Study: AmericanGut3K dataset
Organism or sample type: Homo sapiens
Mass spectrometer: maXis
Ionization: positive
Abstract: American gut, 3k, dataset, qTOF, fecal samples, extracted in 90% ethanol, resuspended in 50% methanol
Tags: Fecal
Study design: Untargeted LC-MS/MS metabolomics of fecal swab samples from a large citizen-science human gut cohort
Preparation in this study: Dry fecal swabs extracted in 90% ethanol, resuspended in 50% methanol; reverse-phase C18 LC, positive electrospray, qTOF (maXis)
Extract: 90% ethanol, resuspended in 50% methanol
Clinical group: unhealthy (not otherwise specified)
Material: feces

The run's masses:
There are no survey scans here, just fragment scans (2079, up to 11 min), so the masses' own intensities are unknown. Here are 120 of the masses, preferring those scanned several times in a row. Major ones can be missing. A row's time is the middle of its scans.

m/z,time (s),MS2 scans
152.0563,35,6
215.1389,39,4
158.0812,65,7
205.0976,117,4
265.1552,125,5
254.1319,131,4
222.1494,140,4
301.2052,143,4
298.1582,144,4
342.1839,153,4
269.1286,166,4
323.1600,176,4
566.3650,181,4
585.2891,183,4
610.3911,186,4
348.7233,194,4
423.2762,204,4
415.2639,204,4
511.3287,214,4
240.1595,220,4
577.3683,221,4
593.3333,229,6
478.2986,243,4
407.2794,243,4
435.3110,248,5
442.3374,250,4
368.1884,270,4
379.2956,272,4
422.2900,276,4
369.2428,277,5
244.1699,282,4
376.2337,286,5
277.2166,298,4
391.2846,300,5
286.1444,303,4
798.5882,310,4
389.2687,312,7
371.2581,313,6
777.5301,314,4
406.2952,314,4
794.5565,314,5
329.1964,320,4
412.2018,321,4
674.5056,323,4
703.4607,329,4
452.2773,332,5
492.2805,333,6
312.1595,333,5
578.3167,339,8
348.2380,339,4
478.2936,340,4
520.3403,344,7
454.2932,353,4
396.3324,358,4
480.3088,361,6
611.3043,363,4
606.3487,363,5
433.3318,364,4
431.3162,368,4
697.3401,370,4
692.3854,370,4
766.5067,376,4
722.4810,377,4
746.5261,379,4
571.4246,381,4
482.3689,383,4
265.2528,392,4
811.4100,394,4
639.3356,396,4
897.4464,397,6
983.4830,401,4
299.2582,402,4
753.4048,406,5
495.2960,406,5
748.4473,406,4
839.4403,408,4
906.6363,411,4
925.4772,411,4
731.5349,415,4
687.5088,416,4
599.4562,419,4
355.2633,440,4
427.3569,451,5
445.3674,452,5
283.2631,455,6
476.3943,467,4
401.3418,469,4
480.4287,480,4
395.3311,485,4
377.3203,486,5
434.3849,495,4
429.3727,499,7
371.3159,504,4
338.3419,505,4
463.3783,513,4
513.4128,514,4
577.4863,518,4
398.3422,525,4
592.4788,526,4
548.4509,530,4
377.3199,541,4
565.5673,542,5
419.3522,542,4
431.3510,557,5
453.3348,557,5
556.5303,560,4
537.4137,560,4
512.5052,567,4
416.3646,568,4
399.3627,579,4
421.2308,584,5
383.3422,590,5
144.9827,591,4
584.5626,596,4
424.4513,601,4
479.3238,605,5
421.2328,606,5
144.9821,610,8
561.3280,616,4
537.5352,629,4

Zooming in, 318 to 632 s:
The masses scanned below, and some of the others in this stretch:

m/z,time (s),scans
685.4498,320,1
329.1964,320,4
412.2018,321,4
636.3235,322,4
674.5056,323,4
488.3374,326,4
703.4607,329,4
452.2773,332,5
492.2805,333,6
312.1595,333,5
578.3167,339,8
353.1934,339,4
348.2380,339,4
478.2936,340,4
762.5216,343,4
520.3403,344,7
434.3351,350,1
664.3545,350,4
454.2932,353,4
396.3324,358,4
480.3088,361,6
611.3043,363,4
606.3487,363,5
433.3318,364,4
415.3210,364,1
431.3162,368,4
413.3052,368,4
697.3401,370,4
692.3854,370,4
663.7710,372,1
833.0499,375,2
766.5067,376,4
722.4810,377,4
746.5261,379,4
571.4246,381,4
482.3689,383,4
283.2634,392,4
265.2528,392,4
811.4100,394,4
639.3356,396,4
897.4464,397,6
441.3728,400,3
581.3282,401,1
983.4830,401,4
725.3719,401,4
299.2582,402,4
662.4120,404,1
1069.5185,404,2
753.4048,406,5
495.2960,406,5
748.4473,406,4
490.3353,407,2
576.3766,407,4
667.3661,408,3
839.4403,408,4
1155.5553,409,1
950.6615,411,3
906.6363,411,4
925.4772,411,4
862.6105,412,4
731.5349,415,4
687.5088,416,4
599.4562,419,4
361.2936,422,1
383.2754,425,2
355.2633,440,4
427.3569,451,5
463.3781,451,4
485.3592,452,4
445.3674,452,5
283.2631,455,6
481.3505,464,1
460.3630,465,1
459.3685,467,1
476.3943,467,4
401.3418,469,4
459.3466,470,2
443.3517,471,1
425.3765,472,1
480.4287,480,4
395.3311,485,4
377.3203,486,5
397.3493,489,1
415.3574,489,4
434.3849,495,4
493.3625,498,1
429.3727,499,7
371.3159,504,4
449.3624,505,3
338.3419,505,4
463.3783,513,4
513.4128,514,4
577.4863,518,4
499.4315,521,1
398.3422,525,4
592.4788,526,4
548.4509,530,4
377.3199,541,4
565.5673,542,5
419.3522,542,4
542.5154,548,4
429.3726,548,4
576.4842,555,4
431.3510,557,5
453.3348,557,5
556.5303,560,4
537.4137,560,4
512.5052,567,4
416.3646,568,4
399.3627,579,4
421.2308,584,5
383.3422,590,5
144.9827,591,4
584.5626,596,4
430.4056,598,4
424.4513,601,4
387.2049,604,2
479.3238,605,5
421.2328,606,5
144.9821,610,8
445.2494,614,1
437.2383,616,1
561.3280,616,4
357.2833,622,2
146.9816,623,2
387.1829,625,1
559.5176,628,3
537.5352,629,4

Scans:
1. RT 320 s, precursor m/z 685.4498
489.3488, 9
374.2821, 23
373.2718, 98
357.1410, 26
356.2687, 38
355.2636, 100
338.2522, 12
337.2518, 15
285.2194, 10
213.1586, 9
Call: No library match. No formula scored well.

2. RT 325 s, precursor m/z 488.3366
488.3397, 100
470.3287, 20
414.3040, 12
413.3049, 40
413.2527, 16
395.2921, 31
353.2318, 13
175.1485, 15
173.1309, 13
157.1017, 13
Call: Ion formula C29H46NO5+; adduct and structure open.

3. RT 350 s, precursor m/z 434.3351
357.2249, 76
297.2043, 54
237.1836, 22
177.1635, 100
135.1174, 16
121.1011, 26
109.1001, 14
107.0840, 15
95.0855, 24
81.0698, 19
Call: Ion formula C27H45O4+; adduct and structure open. The selected precursor is its M+1 isotope peak.

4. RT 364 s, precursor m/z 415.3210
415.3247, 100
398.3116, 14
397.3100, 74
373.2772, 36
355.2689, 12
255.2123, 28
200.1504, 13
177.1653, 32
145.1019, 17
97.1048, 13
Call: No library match. No formula scored well. By mass alone: 145.1019 C11H13+.

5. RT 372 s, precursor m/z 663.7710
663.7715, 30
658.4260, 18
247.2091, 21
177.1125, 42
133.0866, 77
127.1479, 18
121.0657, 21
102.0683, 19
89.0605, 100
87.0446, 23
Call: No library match. No formula scored well. By mass alone: 133.0866 C6H13O3+, 127.1479 C9H19+, 121.0657 C8H9O+, 87.0446 C4H7O2+. Commonly read as 133.0866 (polyethylene glycol unit), though other structures fit.

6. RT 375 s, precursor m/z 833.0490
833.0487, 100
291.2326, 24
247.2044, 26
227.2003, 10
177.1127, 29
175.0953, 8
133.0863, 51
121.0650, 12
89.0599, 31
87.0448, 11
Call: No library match. No formula scored well. By mass alone: 133.0863 C6H13O3+, 121.0650 C8H9O+, 89.0599 C4H9O2+, 87.0448 C4H7O2+. Commonly read as 133.0863 (polyethylene glycol unit), 89.0599 (polyethylene glycol unit), though other structures fit.

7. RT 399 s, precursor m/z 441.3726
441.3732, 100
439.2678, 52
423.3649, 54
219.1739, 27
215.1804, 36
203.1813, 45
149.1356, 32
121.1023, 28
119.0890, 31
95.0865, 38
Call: Ion formula C30H49O2+; adduct and structure open.

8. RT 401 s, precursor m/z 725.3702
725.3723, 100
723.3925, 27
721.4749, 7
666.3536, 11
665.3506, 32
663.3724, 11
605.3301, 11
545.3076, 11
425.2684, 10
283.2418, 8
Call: Best ion formula, uncertain: C35H58NaO14+. This scan alone may not settle the call.
Assigned peaks:
725.3723 = C35H58NaO14+ (precursor)
665.3506 = C33H54NaO12+ (C2H4O2 lost)
663.3724 = C34H56NaO11+ (CH2O3 lost)
605.3301 = C31H50NaO10+
545.3076 = C29H46NaO8+
425.2684 = C25H38NaO4+
283.2418 = C21H31+

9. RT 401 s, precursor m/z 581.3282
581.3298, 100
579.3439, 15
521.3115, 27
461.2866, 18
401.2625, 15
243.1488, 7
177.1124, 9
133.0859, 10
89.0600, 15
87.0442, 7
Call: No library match. No formula scored well. By mass alone: 133.0859 C6H13O3+, 89.0600 C4H9O2+, 87.0442 C4H7O2+. Commonly read as 133.0859 (polyethylene glycol unit), 89.0600 (polyethylene glycol unit), though other structures fit.

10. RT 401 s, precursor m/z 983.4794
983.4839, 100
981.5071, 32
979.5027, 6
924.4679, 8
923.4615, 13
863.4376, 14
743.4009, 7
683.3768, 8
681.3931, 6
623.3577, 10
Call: Best ion formula, uncertain: C47H76NaO20+. This scan alone may not settle the call.
Assigned peaks:
983.4839 = C47H76NaO20+ (precursor)
924.4679 = C45H73NaO18+•
923.4615 = C45H72NaO18+ (C2H4O2 lost)
743.4009 = C39H60NaO12+
683.3768 = C37H56NaO10+
681.3931 = C29H61O17+
623.3577 = C35H52NaO8+

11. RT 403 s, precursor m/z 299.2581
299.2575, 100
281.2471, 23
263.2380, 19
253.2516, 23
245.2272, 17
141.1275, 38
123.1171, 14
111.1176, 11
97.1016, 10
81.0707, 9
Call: Likely formula C18H34O3 ([M+H]+, ion C18H35O3+). Likely class: Fatty Acyls.
Assigned peaks:
299.2575 = C18H35O3+ (precursor)
281.2471 = C18H33O2+ (H2O lost)
263.2380 = C18H31O+ (2 H2O lost)
245.2272 = C18H29+ (3 H2O lost)
141.1275 = C9H17O+
123.1171 = C9H15+
111.1176 = C8H15+
97.1016 = C7H13+
81.0707 = C6H9+
Structure candidates for C18H34O3 [M+H]+, most likely first:
10-Oxooctadecanoic acid, CCCCCCCCC(=O)CCCCCCCCC(=O)O: 0.26
FA 18:1+1O, CCCCCCCCC1OC1CCCCCCCC(=O)O: 0.05
none of these: 0.69

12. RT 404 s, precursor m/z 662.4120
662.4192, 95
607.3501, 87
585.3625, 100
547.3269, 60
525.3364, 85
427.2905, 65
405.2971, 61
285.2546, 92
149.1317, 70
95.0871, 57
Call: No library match. No formula scored well.

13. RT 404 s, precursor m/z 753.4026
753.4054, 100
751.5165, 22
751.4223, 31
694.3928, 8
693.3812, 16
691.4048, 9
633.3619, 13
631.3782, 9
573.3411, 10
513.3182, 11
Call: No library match. No formula scored well. Neutral losses: C2H4O2 to 693.3812, C6H12O6 to 573.3411.

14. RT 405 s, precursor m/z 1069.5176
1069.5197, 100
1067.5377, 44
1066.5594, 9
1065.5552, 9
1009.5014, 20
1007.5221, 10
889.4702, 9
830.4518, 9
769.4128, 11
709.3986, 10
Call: Best ion formula, uncertain: C51H82NaO22+.
Assigned peaks:
1069.5197 = C51H82NaO22+ (precursor)
1007.5221 = C50H80NaO19+ (CH2O3 lost)
769.4128 = C41H62NaO12+
709.3986 = C32H62NaO15+

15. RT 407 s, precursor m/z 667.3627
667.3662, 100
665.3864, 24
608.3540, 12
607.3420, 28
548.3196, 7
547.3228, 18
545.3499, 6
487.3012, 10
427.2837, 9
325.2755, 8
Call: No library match. No formula scored well. Neutral losses: C2H4O2 to 607.3420, C6H12O6 to 487.3012.

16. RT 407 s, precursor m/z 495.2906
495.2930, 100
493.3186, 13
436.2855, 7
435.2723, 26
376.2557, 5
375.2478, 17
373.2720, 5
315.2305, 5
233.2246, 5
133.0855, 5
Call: Best ion formula, uncertain: C25H44NaO8+. This scan alone may not settle the call.
Assigned peaks:
495.2930 = C25H44NaO8+ (precursor)
435.2723 = C23H40NaO6+ (C2H4O2 lost)
373.2720 = C22H38NaO3+
315.2305 = C19H32NaO2+
133.0855 = C6H13O3+

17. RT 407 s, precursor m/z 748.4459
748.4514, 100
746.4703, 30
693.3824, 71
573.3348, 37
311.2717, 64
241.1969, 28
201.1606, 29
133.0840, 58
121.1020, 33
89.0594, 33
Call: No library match. No formula scored well. By mass alone: 121.1020 C9H13+, 89.0594 C4H9O2+. Commonly read as 89.0594 (polyethylene glycol unit), though other structures fit.

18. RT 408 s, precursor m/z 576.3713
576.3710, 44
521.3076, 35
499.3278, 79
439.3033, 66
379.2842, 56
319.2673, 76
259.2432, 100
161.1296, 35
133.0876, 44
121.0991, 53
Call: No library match. No formula scored well.

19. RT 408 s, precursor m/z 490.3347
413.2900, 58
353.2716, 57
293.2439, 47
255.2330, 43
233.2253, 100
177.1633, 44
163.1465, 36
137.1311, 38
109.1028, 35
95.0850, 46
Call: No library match. No formula scored well.

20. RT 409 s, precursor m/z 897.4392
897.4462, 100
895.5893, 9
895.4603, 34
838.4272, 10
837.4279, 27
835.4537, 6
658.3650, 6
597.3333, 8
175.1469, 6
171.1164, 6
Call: Likely formula C50H66O13 ([M+Na]+, ion C50H66NaO13+).

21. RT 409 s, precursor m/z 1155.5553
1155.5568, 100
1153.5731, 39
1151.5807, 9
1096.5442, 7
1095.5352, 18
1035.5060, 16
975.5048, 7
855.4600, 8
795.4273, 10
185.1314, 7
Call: Best ion formula, uncertain: C55H88NaO24+.
Assigned peaks:
1155.5568 = C55H88NaO24+ (precursor)
1095.5352 = C53H84NaO22+ (C2H4O2 lost)
1035.5060 = C49H79O23+
975.5048 = C44H79O23+

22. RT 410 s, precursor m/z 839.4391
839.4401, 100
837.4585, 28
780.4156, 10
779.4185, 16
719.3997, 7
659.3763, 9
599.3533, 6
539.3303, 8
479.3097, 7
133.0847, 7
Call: Best ion formula, uncertain: C41H68NaO16+. This scan alone may not settle the call.

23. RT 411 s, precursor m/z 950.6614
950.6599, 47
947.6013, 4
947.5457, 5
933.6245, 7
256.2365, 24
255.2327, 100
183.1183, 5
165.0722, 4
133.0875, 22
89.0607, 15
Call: Tentatively CCCCCCCCCCCCCC(=O)OCCOCCOCCOCCOCCOCCOCCOCCOCCOCCOCCOCCOCCOCCOCCOCCO or a related isomer (C46H92O18, [M+NH4]+). This scan alone may not settle the call.
Assigned peaks:
950.6599 = C46H96NO18+ (precursor)
255.2327 = C16H31O2+
89.0607 = C4H9O2+

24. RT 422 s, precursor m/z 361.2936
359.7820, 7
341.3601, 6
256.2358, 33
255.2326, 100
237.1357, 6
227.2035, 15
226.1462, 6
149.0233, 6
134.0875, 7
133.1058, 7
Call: Tentatively 2-[2-(2-hydroxyethoxy)ethoxy]ethyl tetradecanoate, CCCCCCCCCCCCCC(=O)OCCOCCOCCO or a related isomer (C20H40O5, [M+H]+). This scan alone may not settle the call.
Assigned peaks:
255.2326 = C16H31O2+

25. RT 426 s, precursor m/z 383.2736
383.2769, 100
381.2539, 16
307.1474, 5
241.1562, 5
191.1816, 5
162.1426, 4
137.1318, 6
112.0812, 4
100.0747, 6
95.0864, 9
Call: Appears at about the same time as scan 24, and the two masses fit one molecule, C20H40O5, as [M+H]+ there and [M+Na]+ here. Going by this scan only: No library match. No formula scored well.

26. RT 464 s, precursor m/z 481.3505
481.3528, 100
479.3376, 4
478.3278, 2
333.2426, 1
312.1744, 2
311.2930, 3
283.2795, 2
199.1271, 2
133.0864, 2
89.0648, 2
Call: Best ion formula, uncertain: C26H50NaO6+. Another ion of the same compound would help confirm this.

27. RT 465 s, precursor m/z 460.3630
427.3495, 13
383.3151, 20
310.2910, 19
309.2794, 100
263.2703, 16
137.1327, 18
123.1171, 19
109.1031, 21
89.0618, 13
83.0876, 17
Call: Best ion formula, uncertain: C25H50NO6+.
Assigned peaks:
383.3151 = C23H43O4+ (C2H7NO2 lost)
309.2794 = C20H37O2+
137.1327 = C10H17+
123.1171 = C9H15+

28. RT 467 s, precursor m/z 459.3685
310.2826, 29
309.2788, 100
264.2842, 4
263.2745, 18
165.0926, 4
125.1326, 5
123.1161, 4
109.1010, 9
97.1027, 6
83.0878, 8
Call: Probably FA 18:1 ester of tetraethylene glycol, C26H50O6, as [M+H]+.
Assigned peaks:
309.2788 = C20H37O2+
263.2745 = C19H35+
125.1326 = C9H17+
109.1010 = C8H13+

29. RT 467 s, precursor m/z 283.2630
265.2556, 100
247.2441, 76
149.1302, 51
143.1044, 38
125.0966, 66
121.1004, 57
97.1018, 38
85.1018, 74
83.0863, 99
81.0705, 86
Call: Ion formula C18H35O2+; adduct and structure open.

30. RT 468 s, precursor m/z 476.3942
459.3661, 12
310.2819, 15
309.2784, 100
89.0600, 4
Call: Comes out with scan 28, and the two masses fit one molecule, C26H50O6, as [M+H]+ there and [M+NH4]+ here. The ion is then C26H54NO6+.

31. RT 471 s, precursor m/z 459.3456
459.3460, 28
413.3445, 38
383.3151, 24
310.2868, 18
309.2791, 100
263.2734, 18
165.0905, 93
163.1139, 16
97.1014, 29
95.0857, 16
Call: Best ion formula, uncertain: C29H47O4+.
Assigned peaks:
459.3460 = C29H47O4+ (precursor)
383.3151 = C23H43O4+ (C6H4 lost)
309.2791 = C20H37O2+
263.2734 = C19H35+
165.0905 = C10H13O2+
97.1014 = C7H13+
95.0857 = C7H11+

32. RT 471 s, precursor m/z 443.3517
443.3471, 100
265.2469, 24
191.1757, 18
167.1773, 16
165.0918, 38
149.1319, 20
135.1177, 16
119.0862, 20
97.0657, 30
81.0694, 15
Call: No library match. No formula scored well. By mass alone: 165.0918 C10H13O2+, 135.1177 C10H15+, 119.0862 C9H11+.

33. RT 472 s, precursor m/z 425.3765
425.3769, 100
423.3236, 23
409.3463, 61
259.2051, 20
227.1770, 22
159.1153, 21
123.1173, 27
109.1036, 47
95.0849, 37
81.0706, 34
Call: Best ion formula, uncertain: C30H49O+. This scan alone may not settle the call.

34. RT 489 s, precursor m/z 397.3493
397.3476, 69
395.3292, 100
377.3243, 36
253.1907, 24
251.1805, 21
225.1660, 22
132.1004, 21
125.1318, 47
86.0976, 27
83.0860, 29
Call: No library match. No formula scored well. By mass alone: 83.0860 C6H11+.

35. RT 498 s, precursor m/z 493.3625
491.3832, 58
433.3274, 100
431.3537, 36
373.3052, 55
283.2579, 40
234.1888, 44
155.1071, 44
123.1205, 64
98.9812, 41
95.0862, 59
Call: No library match. No formula scored well. By mass alone: 155.1071 C9H15O2+, 95.0862 C7H11+.

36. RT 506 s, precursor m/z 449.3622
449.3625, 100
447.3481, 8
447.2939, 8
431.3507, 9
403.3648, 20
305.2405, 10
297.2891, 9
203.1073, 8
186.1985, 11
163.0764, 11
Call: Best ion formula, uncertain: C28H49O4+.

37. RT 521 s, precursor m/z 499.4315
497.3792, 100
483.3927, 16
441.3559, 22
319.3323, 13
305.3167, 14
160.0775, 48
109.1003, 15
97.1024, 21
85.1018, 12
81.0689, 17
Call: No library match. No formula scored well. By mass alone: 85.1018 C6H13+.

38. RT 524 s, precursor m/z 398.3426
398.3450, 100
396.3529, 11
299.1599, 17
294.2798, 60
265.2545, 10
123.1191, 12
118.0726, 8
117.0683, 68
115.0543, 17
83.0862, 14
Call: Ion formula C27H44NO+; adduct and structure open. This scan alone may not settle the call.

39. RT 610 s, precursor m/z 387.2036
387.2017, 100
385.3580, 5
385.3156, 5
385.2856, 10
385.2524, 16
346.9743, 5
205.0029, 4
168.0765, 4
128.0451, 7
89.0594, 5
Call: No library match. No formula scored well. By mass alone: 168.0765 C7H10N3O2+, 89.0594 C4H9O2+. Commonly read as 89.0594 (polyethylene glycol unit), though other structures fit.

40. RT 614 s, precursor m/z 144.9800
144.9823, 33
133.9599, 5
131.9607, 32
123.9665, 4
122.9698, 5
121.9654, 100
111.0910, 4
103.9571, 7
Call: Reads as inorganic or metal-containing ion.

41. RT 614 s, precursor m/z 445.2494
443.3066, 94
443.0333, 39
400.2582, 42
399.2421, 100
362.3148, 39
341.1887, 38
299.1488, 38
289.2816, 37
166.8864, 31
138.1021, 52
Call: Best ion formula, uncertain: C28H33N2O3+. This scan alone may not settle the call.

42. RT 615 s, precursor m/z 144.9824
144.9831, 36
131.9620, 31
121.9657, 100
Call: Reads as inorganic or metal-containing ion.

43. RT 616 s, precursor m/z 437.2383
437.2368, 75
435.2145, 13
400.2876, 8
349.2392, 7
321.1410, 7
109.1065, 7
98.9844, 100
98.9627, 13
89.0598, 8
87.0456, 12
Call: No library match. No formula scored well. By mass alone: 89.0598 C4H9O2+.

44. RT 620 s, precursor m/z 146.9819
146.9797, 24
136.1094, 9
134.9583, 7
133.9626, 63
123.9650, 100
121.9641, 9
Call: Reads as inorganic or metal-containing ion. This scan alone may not settle the call.

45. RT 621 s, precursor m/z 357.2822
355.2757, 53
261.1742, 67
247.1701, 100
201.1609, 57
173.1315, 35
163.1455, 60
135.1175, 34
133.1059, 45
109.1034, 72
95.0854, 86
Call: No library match. No formula scored well. By mass alone: 135.1175 C10H15+, 95.0854 C7H11+.

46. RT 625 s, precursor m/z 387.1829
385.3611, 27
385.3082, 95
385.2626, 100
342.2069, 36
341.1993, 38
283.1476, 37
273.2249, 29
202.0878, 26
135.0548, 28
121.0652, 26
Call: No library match. No formula scored well. By mass alone: 121.0652 C8H9O+.

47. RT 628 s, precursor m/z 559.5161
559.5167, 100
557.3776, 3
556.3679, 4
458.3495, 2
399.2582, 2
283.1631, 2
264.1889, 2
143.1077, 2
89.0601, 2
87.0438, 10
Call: Best ion formula, uncertain: C34H68N2NaO2+. Another ion of the same compound would help confirm this.

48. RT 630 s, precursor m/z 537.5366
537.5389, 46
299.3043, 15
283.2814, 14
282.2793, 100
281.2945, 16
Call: Likely formula C34H68N2O2 ([M+H]+, ion C34H69N2O2+). This scan alone may not settle the call.
Assigned peaks:
537.5389 = C34H69N2O2+ (precursor)
282.2793 = C18H36NO+
Structure candidates for C34H68N2O2 [M+H]+, most likely first:
N-[2-(hexadecanoylamino)ethyl]hexadecanamide, CCCCCCCCCCCCCCCC(=O)NCCNC(=O)CCCCCCCCCCCCCCC: 0.45
none of these: 0.55

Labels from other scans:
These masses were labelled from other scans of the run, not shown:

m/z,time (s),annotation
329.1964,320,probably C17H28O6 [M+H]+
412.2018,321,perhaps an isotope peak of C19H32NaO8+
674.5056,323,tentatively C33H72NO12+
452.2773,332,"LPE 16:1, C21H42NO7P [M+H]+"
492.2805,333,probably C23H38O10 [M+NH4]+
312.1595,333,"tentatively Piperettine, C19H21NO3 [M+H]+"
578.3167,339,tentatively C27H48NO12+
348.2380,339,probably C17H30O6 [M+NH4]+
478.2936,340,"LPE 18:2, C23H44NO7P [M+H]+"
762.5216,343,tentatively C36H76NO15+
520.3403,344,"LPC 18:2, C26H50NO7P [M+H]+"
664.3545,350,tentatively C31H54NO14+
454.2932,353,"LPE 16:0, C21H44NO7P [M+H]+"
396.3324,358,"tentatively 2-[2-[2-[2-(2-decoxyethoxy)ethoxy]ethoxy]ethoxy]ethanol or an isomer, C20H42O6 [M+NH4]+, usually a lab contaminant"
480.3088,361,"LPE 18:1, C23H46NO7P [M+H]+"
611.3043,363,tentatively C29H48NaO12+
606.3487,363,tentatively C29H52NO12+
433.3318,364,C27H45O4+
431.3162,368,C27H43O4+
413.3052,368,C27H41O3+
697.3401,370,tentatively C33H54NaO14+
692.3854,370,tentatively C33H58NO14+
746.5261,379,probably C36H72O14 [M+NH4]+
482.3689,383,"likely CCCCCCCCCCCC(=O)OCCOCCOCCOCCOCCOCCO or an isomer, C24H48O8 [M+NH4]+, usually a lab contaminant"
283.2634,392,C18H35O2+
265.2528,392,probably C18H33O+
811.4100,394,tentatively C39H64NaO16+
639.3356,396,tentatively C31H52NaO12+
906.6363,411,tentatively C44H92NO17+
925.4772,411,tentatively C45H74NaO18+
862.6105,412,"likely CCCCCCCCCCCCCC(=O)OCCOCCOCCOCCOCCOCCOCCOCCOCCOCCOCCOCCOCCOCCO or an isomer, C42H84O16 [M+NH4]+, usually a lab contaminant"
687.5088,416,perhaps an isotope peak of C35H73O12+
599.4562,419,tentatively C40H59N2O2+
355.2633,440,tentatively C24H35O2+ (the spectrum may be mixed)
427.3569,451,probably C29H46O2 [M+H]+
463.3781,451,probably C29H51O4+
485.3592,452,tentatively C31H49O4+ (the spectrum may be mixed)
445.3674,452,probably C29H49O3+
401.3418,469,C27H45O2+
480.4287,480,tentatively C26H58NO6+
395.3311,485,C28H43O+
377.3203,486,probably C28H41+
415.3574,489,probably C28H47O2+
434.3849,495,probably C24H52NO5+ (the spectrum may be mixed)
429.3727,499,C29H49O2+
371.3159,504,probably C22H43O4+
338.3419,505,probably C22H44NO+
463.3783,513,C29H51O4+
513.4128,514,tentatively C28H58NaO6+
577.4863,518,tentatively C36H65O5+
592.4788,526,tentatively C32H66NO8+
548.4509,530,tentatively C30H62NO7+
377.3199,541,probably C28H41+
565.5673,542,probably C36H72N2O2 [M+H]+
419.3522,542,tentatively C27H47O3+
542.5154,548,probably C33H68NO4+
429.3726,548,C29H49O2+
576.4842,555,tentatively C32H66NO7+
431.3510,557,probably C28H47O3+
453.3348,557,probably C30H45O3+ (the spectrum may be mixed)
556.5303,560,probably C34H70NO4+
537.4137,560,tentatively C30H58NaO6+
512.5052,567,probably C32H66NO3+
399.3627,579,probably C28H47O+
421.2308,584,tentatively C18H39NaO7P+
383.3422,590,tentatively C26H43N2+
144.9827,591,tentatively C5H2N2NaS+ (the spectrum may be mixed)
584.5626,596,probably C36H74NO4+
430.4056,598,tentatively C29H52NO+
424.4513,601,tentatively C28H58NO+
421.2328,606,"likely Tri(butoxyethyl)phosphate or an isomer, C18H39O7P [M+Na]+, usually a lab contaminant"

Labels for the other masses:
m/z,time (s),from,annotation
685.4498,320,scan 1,no label
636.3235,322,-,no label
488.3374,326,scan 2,probably C29H46NO5+
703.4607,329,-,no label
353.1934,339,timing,probably [M+Na]+ of the molecule that gives 348.2380 (C17H30O6)
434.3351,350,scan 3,perhaps an isotope peak of C27H45O4+
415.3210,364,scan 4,no label
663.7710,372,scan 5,no label
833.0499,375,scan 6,no label
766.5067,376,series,"likely an ethoxylated polymer, in a series 44.026 Da apart in neutral mass"
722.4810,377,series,"likely an ethoxylated polymer, in a series 44.026 Da apart in neutral mass"
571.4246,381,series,"likely an ethoxylated polymer, in a series 44.026 Da apart in neutral mass"
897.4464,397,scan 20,probably C50H66O13 [M+Na]+
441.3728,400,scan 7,probably C30H49O2+
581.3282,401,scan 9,no label
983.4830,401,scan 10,tentatively C47H76NaO20+
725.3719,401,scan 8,tentatively C35H58NaO14+
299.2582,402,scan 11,probably C18H34O3 [M+H]+
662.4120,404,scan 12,no label
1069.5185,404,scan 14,tentatively C51H82NaO22+
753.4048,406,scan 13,no label
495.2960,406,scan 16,tentatively C25H44NaO8+
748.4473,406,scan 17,no label
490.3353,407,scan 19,no label
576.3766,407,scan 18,no label
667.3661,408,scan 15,no label
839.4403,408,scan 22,tentatively C41H68NaO16+
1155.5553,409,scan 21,tentatively C55H88NaO24+
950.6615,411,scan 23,"tentatively CCCCCCCCCCCCCC(=O)OCCOCCOCCOCCOCCOCCOCCOCCOCCOCCOCCOCCOCCOCCOCCOCCO or an isomer, C46H92O18 [M+NH4]+, usually a lab contaminant"
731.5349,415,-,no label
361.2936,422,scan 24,"tentatively 2-[2-(2-hydroxyethoxy)ethoxy]ethyl tetradecanoate or an isomer, C20H40O5 [M+H]+, usually a lab contaminant"
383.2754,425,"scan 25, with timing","probably [M+Na]+ of the molecule that gives 361.2936 (C20H40O5), usually a lab contaminant"
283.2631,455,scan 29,probably C18H35O2+
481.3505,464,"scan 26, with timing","probably [M+Na]+ of the molecule that gives 459.3685 (likely FA 18:1 ester of tetraethylene glycol), usually a lab contaminant"
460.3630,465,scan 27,tentatively C25H50NO6+
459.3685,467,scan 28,"likely FA 18:1 ester of tetraethylene glycol, C26H50O6 [M+H]+, usually a lab contaminant"
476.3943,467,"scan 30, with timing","probably [M+NH4]+ of the molecule that gives 459.3685 (likely FA 18:1 ester of tetraethylene glycol), usually a lab contaminant"
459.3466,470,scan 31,tentatively C29H47O4+
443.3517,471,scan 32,no label
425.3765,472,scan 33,tentatively C30H49O+
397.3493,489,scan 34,no label
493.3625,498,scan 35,no label
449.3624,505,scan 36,tentatively C28H49O4+
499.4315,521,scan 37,no label
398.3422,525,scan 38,probably C27H44NO+
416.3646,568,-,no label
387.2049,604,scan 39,no label
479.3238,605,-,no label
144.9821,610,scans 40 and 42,probably an inorganic or metal-containing ion
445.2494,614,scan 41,tentatively C28H33N2O3+
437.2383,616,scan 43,no label
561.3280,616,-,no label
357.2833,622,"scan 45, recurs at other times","no label (perhaps background, or a peak's tail)"
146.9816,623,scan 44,probably an inorganic or metal-containing ion
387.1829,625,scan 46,no label
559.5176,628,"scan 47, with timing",probably [M+Na]+ of the molecule that gives 537.5352 (C34H68N2O2)
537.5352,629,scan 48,probably C34H68N2O2 [M+H]+

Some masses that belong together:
- At 339 s, 2 masses probably come from one molecule, C17H30O6: 348.2380 [M+NH4]+ and 353.1934 [M+Na]+.
- At 422 s, 2 masses probably come from one molecule, tentatively 2-[2-(2-hydroxyethoxy)ethoxy]ethyl tetradecanoate or an isomer (C20H40O5), usually a lab contaminant: 361.2936 [M+H]+ and 383.2754 [M+Na]+.
- At 467 s, 3 masses probably come from one molecule, likely FA 18:1 ester of tetraethylene glycol (C26H50O6), usually a lab contaminant: 459.3685 [M+H]+, 481.3505 [M+Na]+ and 476.3943 [M+NH4]+.
- At 629 s, 2 masses probably come from one molecule, C34H68N2O2: 537.5352 [M+H]+ and 559.5176 [M+Na]+.